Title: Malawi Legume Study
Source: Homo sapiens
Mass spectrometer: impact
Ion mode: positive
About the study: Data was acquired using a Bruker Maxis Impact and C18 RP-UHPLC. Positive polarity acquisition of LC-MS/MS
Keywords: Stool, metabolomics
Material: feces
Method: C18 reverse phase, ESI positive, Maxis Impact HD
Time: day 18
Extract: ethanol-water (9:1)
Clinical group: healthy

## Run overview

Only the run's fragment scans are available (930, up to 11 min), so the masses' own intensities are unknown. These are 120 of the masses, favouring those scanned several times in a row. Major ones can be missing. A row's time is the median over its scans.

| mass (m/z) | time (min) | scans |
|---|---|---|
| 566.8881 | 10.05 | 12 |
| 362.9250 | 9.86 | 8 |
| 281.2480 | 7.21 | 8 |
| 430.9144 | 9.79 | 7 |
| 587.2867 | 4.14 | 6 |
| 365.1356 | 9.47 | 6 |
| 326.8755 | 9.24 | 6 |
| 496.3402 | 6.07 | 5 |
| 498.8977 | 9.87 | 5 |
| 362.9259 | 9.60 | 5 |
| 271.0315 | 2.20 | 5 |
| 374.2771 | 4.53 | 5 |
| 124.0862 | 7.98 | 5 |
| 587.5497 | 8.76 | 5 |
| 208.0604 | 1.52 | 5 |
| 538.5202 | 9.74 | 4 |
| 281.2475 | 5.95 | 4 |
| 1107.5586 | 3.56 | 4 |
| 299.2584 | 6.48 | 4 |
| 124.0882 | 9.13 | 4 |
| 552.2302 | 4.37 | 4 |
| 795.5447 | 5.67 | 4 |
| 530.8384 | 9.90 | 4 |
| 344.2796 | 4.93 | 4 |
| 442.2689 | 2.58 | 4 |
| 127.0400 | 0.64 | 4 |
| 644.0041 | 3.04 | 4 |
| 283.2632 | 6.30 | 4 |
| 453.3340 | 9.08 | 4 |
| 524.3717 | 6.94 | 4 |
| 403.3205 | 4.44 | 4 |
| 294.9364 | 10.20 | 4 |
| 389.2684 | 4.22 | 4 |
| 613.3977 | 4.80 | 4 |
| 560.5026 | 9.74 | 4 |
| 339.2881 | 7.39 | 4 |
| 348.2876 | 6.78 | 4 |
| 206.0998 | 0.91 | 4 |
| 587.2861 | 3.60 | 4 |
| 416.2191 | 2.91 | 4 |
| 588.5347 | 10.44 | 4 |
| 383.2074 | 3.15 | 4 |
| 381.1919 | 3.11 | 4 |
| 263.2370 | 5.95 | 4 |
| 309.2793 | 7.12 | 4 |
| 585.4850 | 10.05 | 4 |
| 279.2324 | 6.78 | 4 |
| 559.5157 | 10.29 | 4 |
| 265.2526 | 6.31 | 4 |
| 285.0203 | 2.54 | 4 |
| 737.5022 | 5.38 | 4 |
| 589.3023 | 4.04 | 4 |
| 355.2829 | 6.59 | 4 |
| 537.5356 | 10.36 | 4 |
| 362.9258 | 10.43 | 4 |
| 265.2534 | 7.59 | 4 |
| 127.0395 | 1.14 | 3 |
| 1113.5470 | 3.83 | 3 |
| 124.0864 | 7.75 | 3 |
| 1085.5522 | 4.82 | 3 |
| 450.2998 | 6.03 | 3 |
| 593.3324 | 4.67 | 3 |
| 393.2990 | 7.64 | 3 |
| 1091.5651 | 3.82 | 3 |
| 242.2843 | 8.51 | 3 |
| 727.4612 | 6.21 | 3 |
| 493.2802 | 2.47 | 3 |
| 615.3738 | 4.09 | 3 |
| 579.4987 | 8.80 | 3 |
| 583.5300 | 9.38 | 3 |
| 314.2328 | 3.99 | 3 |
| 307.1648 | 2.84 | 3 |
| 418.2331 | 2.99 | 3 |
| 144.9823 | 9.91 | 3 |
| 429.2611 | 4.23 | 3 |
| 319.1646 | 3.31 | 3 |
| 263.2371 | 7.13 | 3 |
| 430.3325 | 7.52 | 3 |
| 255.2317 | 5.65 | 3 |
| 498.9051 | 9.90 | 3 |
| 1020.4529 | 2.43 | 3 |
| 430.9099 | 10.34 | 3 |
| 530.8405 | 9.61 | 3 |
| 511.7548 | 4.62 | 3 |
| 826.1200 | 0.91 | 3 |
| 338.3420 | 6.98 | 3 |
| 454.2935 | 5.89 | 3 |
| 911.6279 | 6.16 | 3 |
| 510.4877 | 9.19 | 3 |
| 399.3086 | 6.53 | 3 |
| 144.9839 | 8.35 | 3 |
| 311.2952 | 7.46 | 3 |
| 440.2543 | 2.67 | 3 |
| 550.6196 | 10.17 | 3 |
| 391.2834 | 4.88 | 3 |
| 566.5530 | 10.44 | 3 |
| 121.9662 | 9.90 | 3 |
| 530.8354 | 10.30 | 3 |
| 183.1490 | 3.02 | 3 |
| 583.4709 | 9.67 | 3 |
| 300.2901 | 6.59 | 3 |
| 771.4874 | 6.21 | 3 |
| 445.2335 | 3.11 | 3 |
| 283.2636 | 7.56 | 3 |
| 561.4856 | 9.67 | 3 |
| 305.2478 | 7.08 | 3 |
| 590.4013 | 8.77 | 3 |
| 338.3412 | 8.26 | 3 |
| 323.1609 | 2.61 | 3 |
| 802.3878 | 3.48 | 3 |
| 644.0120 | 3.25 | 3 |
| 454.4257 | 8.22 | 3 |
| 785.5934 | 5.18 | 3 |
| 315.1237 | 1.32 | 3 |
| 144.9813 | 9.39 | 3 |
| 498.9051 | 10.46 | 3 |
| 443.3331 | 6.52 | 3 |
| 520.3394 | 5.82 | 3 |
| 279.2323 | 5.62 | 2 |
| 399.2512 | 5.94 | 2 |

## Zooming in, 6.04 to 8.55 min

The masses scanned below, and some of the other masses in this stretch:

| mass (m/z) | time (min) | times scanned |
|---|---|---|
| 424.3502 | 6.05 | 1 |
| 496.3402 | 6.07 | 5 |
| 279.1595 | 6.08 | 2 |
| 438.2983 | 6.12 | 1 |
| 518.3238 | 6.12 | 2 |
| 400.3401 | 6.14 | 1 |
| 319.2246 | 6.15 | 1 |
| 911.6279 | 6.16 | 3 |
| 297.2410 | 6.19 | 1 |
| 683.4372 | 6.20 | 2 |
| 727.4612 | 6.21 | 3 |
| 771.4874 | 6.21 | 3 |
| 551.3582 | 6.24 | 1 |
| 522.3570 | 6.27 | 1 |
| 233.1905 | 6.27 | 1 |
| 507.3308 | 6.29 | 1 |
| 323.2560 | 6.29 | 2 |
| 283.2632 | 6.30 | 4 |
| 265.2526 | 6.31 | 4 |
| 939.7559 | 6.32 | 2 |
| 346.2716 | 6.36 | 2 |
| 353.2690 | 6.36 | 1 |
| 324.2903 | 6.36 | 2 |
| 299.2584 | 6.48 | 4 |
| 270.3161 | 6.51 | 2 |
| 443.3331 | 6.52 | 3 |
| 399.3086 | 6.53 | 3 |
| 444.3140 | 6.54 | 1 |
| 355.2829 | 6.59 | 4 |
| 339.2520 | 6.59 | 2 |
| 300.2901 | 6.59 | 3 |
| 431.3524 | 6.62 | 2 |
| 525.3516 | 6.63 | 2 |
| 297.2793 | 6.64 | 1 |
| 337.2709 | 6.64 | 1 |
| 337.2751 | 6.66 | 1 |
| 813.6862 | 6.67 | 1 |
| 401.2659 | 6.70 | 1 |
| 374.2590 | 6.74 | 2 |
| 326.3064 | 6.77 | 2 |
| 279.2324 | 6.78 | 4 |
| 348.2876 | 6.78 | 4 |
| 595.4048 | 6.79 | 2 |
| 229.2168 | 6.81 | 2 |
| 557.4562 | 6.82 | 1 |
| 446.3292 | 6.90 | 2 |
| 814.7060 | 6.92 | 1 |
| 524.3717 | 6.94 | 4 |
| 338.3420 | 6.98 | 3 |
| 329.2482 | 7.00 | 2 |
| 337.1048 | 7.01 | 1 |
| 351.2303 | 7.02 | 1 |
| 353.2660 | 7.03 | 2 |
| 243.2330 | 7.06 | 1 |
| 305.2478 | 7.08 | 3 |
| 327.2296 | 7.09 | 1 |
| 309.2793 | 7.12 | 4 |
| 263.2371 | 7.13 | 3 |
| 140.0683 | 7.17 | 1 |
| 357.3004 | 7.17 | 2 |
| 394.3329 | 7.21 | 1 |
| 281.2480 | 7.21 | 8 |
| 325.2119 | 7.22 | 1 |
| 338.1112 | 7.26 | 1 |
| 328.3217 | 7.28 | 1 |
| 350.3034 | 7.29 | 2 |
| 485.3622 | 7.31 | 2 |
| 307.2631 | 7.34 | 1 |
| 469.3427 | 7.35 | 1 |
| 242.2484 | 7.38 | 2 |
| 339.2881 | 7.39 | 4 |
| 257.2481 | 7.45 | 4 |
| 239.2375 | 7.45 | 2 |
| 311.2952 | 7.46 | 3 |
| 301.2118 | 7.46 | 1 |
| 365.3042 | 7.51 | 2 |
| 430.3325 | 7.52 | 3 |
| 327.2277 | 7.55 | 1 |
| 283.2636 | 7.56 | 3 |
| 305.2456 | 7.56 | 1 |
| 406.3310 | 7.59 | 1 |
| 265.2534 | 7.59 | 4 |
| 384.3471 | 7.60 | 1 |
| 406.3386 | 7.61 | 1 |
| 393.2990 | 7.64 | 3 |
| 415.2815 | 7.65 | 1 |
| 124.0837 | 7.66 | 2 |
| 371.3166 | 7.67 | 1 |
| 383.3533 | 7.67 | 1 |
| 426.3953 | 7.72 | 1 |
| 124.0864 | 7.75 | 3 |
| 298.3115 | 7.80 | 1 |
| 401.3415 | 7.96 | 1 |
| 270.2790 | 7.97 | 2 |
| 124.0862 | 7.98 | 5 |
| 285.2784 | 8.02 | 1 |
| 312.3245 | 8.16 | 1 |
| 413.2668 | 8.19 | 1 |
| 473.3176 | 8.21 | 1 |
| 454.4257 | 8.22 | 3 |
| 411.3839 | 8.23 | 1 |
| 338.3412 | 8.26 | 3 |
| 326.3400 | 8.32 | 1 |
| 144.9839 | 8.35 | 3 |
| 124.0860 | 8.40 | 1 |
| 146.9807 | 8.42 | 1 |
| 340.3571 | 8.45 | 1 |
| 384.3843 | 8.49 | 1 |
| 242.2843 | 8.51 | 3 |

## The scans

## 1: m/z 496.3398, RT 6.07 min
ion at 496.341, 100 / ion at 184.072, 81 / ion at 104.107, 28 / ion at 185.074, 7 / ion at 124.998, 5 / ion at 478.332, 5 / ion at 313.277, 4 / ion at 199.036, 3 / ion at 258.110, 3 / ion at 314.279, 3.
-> lysophosphatidylcholine; LPC 16:0; C24H50NO7P; [M+H]+. The spectrum gives chain length, not branching or attachment site.
Peaks:
- 496.341 precursor
- 478.332 C24H49NO6P+
- 258.110 C8H21NO6P+
- 199.036 C5H12O6P+
- 184.072 C5H15NO4P+
- 104.107 C5H14NO+

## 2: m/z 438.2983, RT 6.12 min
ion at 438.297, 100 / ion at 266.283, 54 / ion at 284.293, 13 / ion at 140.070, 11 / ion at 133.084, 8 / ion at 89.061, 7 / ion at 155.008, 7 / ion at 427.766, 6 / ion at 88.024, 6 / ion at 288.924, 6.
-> Tentatively the lipid LPE O-16:1 (C21H44NO6P, [M+H]+). Estimated probability 0.54.
Peaks:
- 438.297 precursor
- 266.283 C18H36N+
- 140.070 C7H10NO2+

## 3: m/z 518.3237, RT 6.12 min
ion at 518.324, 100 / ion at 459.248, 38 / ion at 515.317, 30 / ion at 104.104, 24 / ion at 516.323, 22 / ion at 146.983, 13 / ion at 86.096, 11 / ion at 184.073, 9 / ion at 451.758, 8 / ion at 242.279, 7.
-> Elutes with scan 1, and together they fit one molecule, C24H50NO7P, as [M+H]+ there and [M+Na]+ here. Probably LPC 16:0, C24H50NO7P, as [M+Na]+.

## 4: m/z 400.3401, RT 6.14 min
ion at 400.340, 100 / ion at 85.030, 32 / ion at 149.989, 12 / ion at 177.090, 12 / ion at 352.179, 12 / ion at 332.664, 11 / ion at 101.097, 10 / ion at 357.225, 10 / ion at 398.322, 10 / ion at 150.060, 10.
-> Composition C23H46NO4+; not identified further. This scan alone may not settle the call.

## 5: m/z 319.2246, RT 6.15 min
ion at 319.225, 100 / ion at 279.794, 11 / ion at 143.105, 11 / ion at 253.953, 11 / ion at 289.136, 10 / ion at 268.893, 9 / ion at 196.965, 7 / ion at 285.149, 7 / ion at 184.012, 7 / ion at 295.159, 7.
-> Best ion formula, uncertain: C20H31O3+. This scan alone may not settle the call.

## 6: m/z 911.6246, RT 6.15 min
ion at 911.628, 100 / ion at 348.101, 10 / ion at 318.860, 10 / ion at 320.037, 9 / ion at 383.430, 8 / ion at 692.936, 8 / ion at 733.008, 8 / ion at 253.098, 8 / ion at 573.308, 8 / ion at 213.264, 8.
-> Best ion formula, uncertain: C45H92NaO16+. This ion alone may not settle the call.

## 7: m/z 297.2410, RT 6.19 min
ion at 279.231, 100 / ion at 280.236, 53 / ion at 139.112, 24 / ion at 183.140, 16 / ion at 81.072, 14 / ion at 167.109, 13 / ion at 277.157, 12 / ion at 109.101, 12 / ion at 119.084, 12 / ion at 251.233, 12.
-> Best ion formula, uncertain: C18H33O3+.

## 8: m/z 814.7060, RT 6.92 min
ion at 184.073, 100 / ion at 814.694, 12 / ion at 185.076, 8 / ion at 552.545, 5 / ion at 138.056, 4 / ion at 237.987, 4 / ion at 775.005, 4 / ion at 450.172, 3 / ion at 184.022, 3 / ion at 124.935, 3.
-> Best ion formula, uncertain: C48H97NO6P+. Estimated probability 0.57.
Peaks:
- 184.073 C5H15NO4P+
- 138.056 C7H8NO2+
Ranked candidates for C48H96NO6P [M+H]+:
- CC(=CCOCC(COP(=O)([O-])OCC[N+](C)(C)C)OCC=C(C)CCCC(C)CCCC(C)CCCC(C)C)CCCC(C)CCCC(C)CCCC(C)C, p=0.19
- something else, p=0.81

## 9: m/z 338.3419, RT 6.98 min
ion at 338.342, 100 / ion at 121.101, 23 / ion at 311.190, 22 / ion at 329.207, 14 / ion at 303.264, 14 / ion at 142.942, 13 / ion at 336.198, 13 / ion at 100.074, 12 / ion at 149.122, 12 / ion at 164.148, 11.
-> Ion C22H44NO+, likely [M+H]+ of C22H43NO; structure open.

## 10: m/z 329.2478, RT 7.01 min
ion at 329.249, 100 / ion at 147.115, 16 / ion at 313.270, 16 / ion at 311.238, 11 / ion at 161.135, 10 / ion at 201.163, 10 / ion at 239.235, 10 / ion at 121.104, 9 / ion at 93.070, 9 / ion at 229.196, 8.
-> Composition C22H33O2+; not identified further.

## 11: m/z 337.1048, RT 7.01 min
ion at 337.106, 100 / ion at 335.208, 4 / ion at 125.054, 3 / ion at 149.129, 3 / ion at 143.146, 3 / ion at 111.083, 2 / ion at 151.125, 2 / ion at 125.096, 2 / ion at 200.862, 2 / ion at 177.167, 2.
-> Best ion formula, uncertain: C18H18NaO5+. This scan alone may not settle the call.

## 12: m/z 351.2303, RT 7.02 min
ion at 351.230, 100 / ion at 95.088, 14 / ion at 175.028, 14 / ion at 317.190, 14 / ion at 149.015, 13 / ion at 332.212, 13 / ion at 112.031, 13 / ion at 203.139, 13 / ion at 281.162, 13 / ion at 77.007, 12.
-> Composition C22H32NaO2+; not identified further. This ion alone may not settle the call.

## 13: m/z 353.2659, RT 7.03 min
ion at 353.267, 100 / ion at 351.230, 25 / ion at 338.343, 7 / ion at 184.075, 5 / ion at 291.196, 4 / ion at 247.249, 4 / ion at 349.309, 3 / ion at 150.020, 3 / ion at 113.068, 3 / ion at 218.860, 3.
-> Best ion formula, uncertain: C21H37O4+. This scan alone may not settle the call.

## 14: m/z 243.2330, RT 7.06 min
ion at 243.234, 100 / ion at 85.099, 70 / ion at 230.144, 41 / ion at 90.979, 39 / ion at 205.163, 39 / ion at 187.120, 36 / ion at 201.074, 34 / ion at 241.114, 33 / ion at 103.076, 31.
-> Composition C15H31O2+; not identified further. This scan alone may not settle the call.

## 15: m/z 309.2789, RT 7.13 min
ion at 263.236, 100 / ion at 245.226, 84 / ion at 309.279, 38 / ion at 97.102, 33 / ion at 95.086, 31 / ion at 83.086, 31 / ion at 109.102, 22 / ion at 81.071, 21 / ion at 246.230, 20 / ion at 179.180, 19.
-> Tentatively the lipid FA 18:2 ethyl ester (C20H36O2, [M+H]+). Estimated probability 0.51.
Peaks:
- 309.279 precursor
- 263.236 C18H31O+
- 245.226 C18H29+
- 179.180 C13H23+
- 109.102 C8H13+
- 97.102 C7H13+
- 95.086 C7H11+
- 83.086 C6H11+
- 81.071 C6H9+

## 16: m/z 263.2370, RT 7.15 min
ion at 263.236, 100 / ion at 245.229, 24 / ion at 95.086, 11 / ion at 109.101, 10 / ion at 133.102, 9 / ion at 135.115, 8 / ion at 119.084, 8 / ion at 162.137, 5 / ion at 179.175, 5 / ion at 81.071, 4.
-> Composition C18H31O+; not identified further.

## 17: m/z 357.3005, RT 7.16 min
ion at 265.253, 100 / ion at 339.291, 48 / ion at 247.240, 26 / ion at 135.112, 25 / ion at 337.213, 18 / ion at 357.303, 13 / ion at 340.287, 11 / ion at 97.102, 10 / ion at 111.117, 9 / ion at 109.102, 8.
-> Composition C21H41O4+; not identified further. This scan alone may not settle the call. Estimated probability 0.96.
Peaks:
- 357.303 precursor
- 339.291 C21H39O3+
- 265.253 C18H33O+
- 111.117 C8H15+
- 109.102 C8H13+
- 97.102 C7H13+

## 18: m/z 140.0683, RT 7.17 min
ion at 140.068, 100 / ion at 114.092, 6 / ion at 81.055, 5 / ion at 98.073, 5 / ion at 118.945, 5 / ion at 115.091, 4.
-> Best ion formula, uncertain: C5H11NNaO2+. This scan alone may not settle the call.

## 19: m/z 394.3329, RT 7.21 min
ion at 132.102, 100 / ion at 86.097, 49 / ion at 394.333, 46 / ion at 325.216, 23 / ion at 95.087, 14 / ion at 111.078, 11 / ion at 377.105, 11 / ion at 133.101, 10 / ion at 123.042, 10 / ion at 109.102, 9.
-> Probably FA 18:2 amide of leucine, C24H43NO3, as [M+H]+. Estimated probability 0.74.
Peaks:
- 394.333 precursor
- 133.101 C10H13+
- 132.102 C6H14NO2+
- 109.102 C8H13+
- 95.087 C7H11+
- 86.097 C5H12N+

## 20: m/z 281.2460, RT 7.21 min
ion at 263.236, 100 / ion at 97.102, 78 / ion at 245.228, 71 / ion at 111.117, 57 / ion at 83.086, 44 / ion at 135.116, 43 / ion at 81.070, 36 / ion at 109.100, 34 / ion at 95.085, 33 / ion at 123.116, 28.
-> Ion C18H33O2+, likely [M+H]+ of C18H32O2; structure open. Estimated probability 0.82. Likely class: Fatty Acyls.
Peaks:
- 263.236 C18H31O+
- 245.228 C18H29+
- 135.116 C10H15+
- 123.116 C9H15+
- 111.117 C8H15+
- 97.102 C7H13+
- 95.085 C7H11+
- 83.086 C6H11+
- 81.070 C6H9+

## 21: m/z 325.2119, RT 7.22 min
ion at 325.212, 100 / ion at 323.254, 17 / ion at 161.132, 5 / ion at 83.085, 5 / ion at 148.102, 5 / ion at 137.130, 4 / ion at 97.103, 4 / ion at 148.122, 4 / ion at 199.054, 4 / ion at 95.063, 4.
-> Comes out with scan 20, and the two masses fit one molecule, C18H32O2, as [M+H]+ there and [M+2Na-H]+ here. From this scan alone: Best ion formula, uncertain: C20H30NaO2+. This ion alone may not settle the call.

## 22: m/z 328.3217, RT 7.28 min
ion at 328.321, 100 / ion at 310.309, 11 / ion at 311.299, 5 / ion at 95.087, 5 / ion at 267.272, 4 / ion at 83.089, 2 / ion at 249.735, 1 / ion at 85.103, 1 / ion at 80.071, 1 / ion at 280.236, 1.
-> [M+H]+ of C20H41NO2; probably NAE 18:0, CCCCCCCCCCCCCCCCCC(=O)NCCO or a near isomer.

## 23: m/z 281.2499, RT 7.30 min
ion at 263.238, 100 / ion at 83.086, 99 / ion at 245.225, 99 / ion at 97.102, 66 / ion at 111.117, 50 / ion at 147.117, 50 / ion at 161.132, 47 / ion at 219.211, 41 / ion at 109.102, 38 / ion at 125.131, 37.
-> Tentatively the lipid FA 18:2 (C18H32O2, [M+H]+). Estimated probability 0.53.
Peaks:
- 263.238 C18H31O+
- 245.225 C18H29+
- 219.211 C16H27+
- 147.117 C11H15+
- 111.117 C8H15+
- 109.102 C8H13+
- 97.102 C7H13+
- 83.086 C6H11+

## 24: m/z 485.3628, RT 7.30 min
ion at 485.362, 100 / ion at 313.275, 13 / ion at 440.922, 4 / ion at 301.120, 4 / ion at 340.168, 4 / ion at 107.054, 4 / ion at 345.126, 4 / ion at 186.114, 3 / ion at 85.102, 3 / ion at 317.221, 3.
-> Best ion formula, uncertain: C31H49O4+.

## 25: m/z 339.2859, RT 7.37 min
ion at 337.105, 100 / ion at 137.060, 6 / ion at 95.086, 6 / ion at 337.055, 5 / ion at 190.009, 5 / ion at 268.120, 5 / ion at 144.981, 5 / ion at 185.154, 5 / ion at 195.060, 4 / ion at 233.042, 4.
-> Best ion formula, uncertain: C19H40NaO3+. This ion alone may not settle the call. Some main peaks are unassigned, so the spectrum may be mixed.

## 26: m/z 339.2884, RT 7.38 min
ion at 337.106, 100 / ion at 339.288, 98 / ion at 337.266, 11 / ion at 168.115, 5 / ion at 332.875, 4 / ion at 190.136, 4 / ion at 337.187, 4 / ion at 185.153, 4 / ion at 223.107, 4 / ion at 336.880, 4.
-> Best ion formula, uncertain: C21H39O3+. This scan alone may not settle the call.

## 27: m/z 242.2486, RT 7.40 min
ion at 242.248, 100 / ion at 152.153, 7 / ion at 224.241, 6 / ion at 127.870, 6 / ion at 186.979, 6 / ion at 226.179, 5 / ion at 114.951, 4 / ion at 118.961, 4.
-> Best ion formula, uncertain: C15H32NO+. This scan alone may not settle the call.

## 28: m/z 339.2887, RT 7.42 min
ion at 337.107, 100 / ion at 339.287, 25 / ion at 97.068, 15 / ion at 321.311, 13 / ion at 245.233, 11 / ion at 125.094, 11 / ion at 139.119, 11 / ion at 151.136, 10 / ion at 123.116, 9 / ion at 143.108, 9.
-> Best ion formula, uncertain: C21H39O3+. This scan alone may not settle the call. Some main peaks are unassigned, so the spectrum may be mixed.

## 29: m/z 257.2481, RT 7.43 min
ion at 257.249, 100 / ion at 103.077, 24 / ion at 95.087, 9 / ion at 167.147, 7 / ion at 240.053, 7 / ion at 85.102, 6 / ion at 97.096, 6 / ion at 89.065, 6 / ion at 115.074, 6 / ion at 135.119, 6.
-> Ion C16H33O2+, likely [M+H]+ of C16H32O2; structure open.

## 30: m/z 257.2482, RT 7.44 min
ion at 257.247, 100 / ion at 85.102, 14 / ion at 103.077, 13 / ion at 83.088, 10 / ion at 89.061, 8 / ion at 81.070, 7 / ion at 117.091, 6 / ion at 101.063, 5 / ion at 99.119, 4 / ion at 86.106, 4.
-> Composition C16H33O2+; not identified further.

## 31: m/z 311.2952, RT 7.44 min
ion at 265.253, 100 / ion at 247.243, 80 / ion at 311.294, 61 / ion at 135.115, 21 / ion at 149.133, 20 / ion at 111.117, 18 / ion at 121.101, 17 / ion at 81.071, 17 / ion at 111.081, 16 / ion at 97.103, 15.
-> Tentatively the lipid FA 18:1 ethyl ester (C20H38O2, [M+H]+). Estimated probability 0.54.
Peaks:
- 311.294 precursor
- 265.253 C18H33O+
- 247.243 C18H31+
- 149.133 C11H17+
- 121.101 C9H13+
- 111.117 C8H15+
- 111.081 C7H11O+
- 97.103 C7H13+

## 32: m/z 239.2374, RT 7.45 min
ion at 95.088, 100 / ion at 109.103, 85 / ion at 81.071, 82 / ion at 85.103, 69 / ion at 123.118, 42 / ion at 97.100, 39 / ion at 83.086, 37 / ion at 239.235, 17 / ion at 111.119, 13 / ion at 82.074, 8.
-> Comes out with scan 29, and the two masses fit one molecule, C16H32O2, as [M+H]+ there and [M+H-H2O]+ here. The ion is then C16H31O+.

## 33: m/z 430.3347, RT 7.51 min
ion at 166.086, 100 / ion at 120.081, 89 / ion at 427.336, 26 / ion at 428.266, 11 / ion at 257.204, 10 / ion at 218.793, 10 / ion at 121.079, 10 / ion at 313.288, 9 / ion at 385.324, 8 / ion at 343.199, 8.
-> Best ion formula, uncertain: C27H44NO3+. Estimated probability 0.80.
Peaks:
- 313.288 C23H37+
- 166.086 C9H12NO2+
- 120.081 C8H10N+

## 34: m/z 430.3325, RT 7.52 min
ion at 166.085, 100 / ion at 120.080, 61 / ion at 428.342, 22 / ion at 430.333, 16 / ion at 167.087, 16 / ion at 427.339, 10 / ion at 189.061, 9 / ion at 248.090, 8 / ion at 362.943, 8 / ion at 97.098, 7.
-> Composition C27H44NO3+; not identified further. This scan alone may not settle the call. Estimated probability 0.96.
Peaks:
- 430.333 precursor
- 166.085 C9H12NO2+

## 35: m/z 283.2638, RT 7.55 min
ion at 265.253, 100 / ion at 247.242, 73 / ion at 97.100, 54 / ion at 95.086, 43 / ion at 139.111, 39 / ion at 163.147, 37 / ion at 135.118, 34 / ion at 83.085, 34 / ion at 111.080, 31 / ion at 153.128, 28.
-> Probably FA 18:1, C18H34O2, as [M+H]+. Estimated probability 0.82.
Peaks:
- 265.253 C18H33O+
- 247.242 C18H31+
- 153.128 C10H17O+
- 139.111 C9H15O+
- 135.118 C10H15+
- 111.080 C7H11O+
- 97.100 C7H13+
- 95.086 C7H11+
- 83.085 C6H11+

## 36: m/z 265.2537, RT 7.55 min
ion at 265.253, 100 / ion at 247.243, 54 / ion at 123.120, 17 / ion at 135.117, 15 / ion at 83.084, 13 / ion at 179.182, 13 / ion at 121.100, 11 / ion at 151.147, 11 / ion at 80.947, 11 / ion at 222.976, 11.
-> Comes out with scan 35, and together they fit one molecule, C18H34O2, as [M+H]+ there and [M+H-H2O]+ here. That would make the ion C18H33O+.

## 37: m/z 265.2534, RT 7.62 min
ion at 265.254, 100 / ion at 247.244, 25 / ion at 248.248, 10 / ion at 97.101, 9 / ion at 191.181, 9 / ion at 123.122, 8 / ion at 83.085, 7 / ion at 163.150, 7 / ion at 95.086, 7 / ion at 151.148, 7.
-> Appears at about the same time as scan 35, and the two masses fit one molecule, C18H34O2, as [M+H]+ there and [M+H-H2O]+ here. The ion is then C18H33O+.

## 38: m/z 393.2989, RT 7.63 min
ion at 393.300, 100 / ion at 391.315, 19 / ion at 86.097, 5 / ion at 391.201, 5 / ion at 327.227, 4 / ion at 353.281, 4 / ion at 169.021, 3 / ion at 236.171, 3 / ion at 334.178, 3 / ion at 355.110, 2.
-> Small ions: 86.097 C5H12N+. Possible markers: 86.097 (leucine or isoleucine immonium). Formula: undetermined. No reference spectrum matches.

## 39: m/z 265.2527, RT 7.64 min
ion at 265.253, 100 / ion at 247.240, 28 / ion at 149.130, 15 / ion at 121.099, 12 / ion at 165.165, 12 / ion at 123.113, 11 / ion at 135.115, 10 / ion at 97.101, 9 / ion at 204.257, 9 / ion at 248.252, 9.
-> Comes out with scan 35, and the two masses fit one molecule, C18H34O2, as [M+H]+ there and [M+H-H2O]+ here. So this ion is probably C18H33O+.

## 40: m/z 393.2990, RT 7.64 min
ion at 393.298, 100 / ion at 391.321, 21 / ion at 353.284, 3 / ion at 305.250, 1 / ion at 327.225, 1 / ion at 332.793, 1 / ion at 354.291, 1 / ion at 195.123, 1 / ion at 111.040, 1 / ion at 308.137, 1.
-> Best ion formula, uncertain: C22H42NaO4+. This ion alone may not settle the call.

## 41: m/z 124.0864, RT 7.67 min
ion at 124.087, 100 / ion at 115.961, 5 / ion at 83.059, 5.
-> Best ion formula, uncertain: C6H10N3+. This scan alone may not settle the call.

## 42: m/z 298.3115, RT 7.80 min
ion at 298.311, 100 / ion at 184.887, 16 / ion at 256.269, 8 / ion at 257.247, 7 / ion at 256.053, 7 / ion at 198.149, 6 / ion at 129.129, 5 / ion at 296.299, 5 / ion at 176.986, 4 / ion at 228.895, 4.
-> Best ion formula, uncertain: C19H40NO+.

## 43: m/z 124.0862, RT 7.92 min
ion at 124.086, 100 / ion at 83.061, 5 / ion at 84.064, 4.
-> Composition C6H10N3+; not identified further. This scan alone may not settle the call. Estimated probability 0.92.
Peaks:
- 124.086 precursor
- 83.061 C4H7N2+

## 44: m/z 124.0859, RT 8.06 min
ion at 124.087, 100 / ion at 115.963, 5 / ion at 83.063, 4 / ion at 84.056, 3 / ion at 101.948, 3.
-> Best ion formula, uncertain: C6H10N3+. This scan alone may not settle the call.

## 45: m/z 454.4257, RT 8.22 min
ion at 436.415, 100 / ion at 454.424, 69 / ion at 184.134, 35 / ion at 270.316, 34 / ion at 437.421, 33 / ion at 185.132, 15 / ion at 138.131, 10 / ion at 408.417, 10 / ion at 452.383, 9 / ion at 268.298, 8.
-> Tentatively 10-(octadecylamino)-10-oxodecanoic acid, CCCCCCCCCCCCCCCCCCNC(=O)CCCCCCCCC(=O)O or a related isomer (C28H55NO3, [M+H]+). Estimated probability 0.65.
Peaks:
- 454.424 precursor
- 436.415 C28H54NO2+
- 270.316 C18H40N+
- 185.132 C14H17+
- 184.134 C10H18NO2+

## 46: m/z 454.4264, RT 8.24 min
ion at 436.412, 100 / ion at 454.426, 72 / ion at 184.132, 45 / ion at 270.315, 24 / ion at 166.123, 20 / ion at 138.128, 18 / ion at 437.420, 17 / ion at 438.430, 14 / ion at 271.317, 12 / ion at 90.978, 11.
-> Composition C28H56NO3+; not identified further. This scan alone may not settle the call.

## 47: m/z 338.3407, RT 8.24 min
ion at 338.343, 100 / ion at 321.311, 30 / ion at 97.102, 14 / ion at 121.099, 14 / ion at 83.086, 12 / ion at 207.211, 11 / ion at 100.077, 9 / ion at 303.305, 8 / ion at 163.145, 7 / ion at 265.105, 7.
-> Best ion formula, uncertain: C22H44NO+.

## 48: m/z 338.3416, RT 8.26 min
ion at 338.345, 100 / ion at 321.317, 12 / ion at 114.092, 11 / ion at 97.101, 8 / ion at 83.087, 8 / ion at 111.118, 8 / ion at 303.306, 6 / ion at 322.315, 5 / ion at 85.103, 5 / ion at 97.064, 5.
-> Tentatively the lipid FA 22:1 amide (C22H43NO, [M+H]+).

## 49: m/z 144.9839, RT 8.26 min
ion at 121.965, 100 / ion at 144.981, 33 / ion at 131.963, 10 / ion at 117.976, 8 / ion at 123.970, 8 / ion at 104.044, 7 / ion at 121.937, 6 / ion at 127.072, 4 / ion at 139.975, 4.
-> Best ion formula, uncertain: C5H2N2NaS+. This scan alone may not settle the call. Some main peaks are unassigned, so the spectrum may be mixed.

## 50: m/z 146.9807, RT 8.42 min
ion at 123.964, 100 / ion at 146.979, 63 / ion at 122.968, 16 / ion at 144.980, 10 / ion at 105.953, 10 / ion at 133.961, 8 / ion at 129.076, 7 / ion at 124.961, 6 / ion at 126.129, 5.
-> Likely inorganic or metal-containing ion. Estimated probability 0.80.

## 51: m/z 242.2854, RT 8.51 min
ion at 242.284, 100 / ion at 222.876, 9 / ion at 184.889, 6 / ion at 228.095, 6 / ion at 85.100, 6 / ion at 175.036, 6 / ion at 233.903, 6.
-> Best ion formula, uncertain: C16H36N+.

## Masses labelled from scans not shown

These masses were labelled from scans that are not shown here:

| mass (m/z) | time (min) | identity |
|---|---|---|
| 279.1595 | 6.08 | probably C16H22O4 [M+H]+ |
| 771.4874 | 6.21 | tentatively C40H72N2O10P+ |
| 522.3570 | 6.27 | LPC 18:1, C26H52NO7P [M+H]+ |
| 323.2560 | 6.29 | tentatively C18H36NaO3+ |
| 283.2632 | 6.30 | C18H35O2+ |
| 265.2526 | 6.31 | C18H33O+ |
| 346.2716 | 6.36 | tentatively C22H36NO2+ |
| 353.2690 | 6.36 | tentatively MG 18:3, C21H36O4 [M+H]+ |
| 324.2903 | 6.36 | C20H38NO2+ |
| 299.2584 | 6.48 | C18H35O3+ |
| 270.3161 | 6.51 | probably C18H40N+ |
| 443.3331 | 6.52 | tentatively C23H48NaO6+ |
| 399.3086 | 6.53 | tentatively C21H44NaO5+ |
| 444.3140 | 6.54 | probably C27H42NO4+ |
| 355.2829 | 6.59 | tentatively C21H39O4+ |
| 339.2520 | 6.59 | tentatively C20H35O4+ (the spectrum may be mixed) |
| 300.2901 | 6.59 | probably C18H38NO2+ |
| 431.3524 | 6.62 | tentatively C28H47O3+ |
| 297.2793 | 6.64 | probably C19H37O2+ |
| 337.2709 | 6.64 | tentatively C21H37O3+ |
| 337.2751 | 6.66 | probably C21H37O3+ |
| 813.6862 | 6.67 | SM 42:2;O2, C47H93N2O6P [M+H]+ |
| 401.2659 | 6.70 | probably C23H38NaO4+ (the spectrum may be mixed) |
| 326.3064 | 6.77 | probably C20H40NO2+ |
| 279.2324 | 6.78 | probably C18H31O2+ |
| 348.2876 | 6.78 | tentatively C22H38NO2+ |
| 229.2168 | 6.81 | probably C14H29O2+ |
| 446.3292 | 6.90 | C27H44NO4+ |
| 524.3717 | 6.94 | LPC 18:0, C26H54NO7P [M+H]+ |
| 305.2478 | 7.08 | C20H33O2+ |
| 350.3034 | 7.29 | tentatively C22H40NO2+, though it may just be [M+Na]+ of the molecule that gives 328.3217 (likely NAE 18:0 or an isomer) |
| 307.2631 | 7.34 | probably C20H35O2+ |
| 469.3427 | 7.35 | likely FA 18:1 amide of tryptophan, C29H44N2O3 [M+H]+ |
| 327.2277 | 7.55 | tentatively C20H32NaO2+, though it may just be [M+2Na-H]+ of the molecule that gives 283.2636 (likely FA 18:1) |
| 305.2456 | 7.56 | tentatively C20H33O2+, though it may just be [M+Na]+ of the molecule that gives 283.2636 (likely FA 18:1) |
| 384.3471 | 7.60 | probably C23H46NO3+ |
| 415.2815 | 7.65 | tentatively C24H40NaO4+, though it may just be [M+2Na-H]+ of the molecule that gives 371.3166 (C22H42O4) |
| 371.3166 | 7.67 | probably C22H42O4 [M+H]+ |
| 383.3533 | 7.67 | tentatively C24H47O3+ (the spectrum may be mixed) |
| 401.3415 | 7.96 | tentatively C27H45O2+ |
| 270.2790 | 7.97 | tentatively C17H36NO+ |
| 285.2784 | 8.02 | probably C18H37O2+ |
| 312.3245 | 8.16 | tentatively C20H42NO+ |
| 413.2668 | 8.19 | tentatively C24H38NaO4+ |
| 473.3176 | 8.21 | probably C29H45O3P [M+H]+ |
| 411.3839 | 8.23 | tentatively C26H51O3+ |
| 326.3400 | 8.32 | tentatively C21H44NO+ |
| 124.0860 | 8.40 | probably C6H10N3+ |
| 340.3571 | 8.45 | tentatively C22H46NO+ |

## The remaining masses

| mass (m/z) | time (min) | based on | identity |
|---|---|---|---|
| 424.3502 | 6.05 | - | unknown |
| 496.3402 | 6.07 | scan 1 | LPC 16:0, C24H50NO7P [M+H]+ |
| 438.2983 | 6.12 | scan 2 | tentatively LPE O-16:1, C21H44NO6P [M+H]+ |
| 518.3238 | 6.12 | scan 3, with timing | probably [M+Na]+ of the molecule that gives 496.3402 (LPC 16:0) |
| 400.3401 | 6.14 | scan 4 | probably C23H46NO4+ |
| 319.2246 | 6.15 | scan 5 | tentatively C20H31O3+ |
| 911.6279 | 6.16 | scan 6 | tentatively C45H92NaO16+ |
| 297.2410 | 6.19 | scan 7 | tentatively C18H33O3+ |
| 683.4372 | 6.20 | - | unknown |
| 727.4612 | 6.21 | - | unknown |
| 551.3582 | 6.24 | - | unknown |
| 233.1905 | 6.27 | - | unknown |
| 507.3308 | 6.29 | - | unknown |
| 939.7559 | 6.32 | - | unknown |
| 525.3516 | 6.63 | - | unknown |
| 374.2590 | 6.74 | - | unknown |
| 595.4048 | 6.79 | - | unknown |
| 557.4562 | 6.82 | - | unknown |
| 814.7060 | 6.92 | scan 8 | tentatively C48H97NO6P+ |
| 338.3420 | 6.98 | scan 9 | probably C22H43NO [M+H]+ |
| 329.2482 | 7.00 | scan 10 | probably C22H33O2+ |
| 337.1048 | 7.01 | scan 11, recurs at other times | tentatively C18H18NaO5+ (perhaps background, or a peak's tail) |
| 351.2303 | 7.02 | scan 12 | probably C22H32NaO2+ |
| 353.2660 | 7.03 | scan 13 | tentatively C21H37O4+ |
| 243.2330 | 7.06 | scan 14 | probably C15H31O2+ |
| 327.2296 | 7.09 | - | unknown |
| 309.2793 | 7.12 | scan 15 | tentatively FA 18:2 ethyl ester, C20H36O2 [M+H]+ |
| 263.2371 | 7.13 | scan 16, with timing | probably [M+H-H2O]+ of the molecule that gives 281.2480 (tentatively FA 18:2) |
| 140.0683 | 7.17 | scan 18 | tentatively C5H11NNaO2+ |
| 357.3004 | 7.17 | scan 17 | probably C21H41O4+ |
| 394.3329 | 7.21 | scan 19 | likely FA 18:2 amide of leucine, C24H43NO3 [M+H]+ |
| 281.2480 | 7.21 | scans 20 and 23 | tentatively FA 18:2, C18H32O2 [M+H]+ |
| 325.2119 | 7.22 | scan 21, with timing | tentatively C20H30NaO2+, though it may just be [M+2Na-H]+ of the molecule that gives 281.2480 (tentatively FA 18:2) |
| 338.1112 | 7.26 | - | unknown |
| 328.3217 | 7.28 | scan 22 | likely NAE 18:0 or an isomer, C20H41NO2 [M+H]+ |
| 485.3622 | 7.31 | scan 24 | tentatively C31H49O4+ |
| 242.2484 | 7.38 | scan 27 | tentatively C15H32NO+ |
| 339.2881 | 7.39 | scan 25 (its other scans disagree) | tentatively C19H40NaO3+ (the spectrum may be mixed) |
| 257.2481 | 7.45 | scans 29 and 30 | probably C16H32O2 [M+H]+ |
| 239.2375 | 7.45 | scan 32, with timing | probably [M+H-H2O]+ of the molecule that gives 257.2481 (C16H32O2) |
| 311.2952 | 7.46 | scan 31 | tentatively FA 18:1 ethyl ester, C20H38O2 [M+H]+ |
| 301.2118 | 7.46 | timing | probably [M+2Na-H]+ of the molecule that gives 257.2481 (C16H32O2) |
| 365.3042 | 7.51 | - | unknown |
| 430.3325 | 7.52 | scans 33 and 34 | tentatively C27H44NO3+ |
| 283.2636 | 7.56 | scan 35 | likely FA 18:1, C18H34O2 [M+H]+ |
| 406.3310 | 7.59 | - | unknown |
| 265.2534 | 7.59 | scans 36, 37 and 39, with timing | probably [M+H-H2O]+ of the molecule that gives 283.2636 (likely FA 18:1) |
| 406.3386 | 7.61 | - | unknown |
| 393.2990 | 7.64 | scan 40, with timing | probably [M+Na]+ of the molecule that gives 371.3166 (C22H42O4) |
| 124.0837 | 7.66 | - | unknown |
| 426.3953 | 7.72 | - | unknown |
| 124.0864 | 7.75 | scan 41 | tentatively C6H10N3+ |
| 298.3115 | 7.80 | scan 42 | tentatively C19H40NO+ |
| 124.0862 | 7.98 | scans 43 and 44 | probably C6H10N3+ |
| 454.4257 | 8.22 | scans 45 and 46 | tentatively 10-(octadecylamino)-10-oxodecanoic acid or an isomer, C28H55NO3 [M+H]+, usually a lab contaminant |
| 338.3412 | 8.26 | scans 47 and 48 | tentatively FA 22:1 amide, C22H43NO [M+H]+, usually a lab contaminant |
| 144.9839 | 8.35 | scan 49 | tentatively C5H2N2NaS+ (the spectrum may be mixed) |
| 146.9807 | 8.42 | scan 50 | probably an inorganic or metal-containing ion |
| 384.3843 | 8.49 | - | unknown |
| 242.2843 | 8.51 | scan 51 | tentatively C16H36N+ |

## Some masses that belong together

- At 6.07 min, 2 masses probably come from one molecule, LPC 16:0 (C24H50NO7P): 496.3402 [M+H]+ and 518.3238 [M+Na]+.
- At 7.21 min, 2 masses probably come from one molecule, tentatively FA 18:2 (C18H32O2): 281.2480 [M+H]+ and 263.2371 [M+H-H2O]+.
- At 7.45 min, 3 masses probably come from one molecule, C16H32O2: 257.2481 [M+H]+, 239.2375 [M+H-H2O]+ and 301.2118 [M+2Na-H]+.
- At 7.56 min, 2 masses probably come from one molecule, likely FA 18:1 (C18H34O2): 283.2636 [M+H]+ and 265.2534 [M+H-H2O]+.
- At 7.67 min, 2 masses probably come from one molecule, C22H42O4: 371.3166 [M+H]+ and 393.2990 [M+Na]+.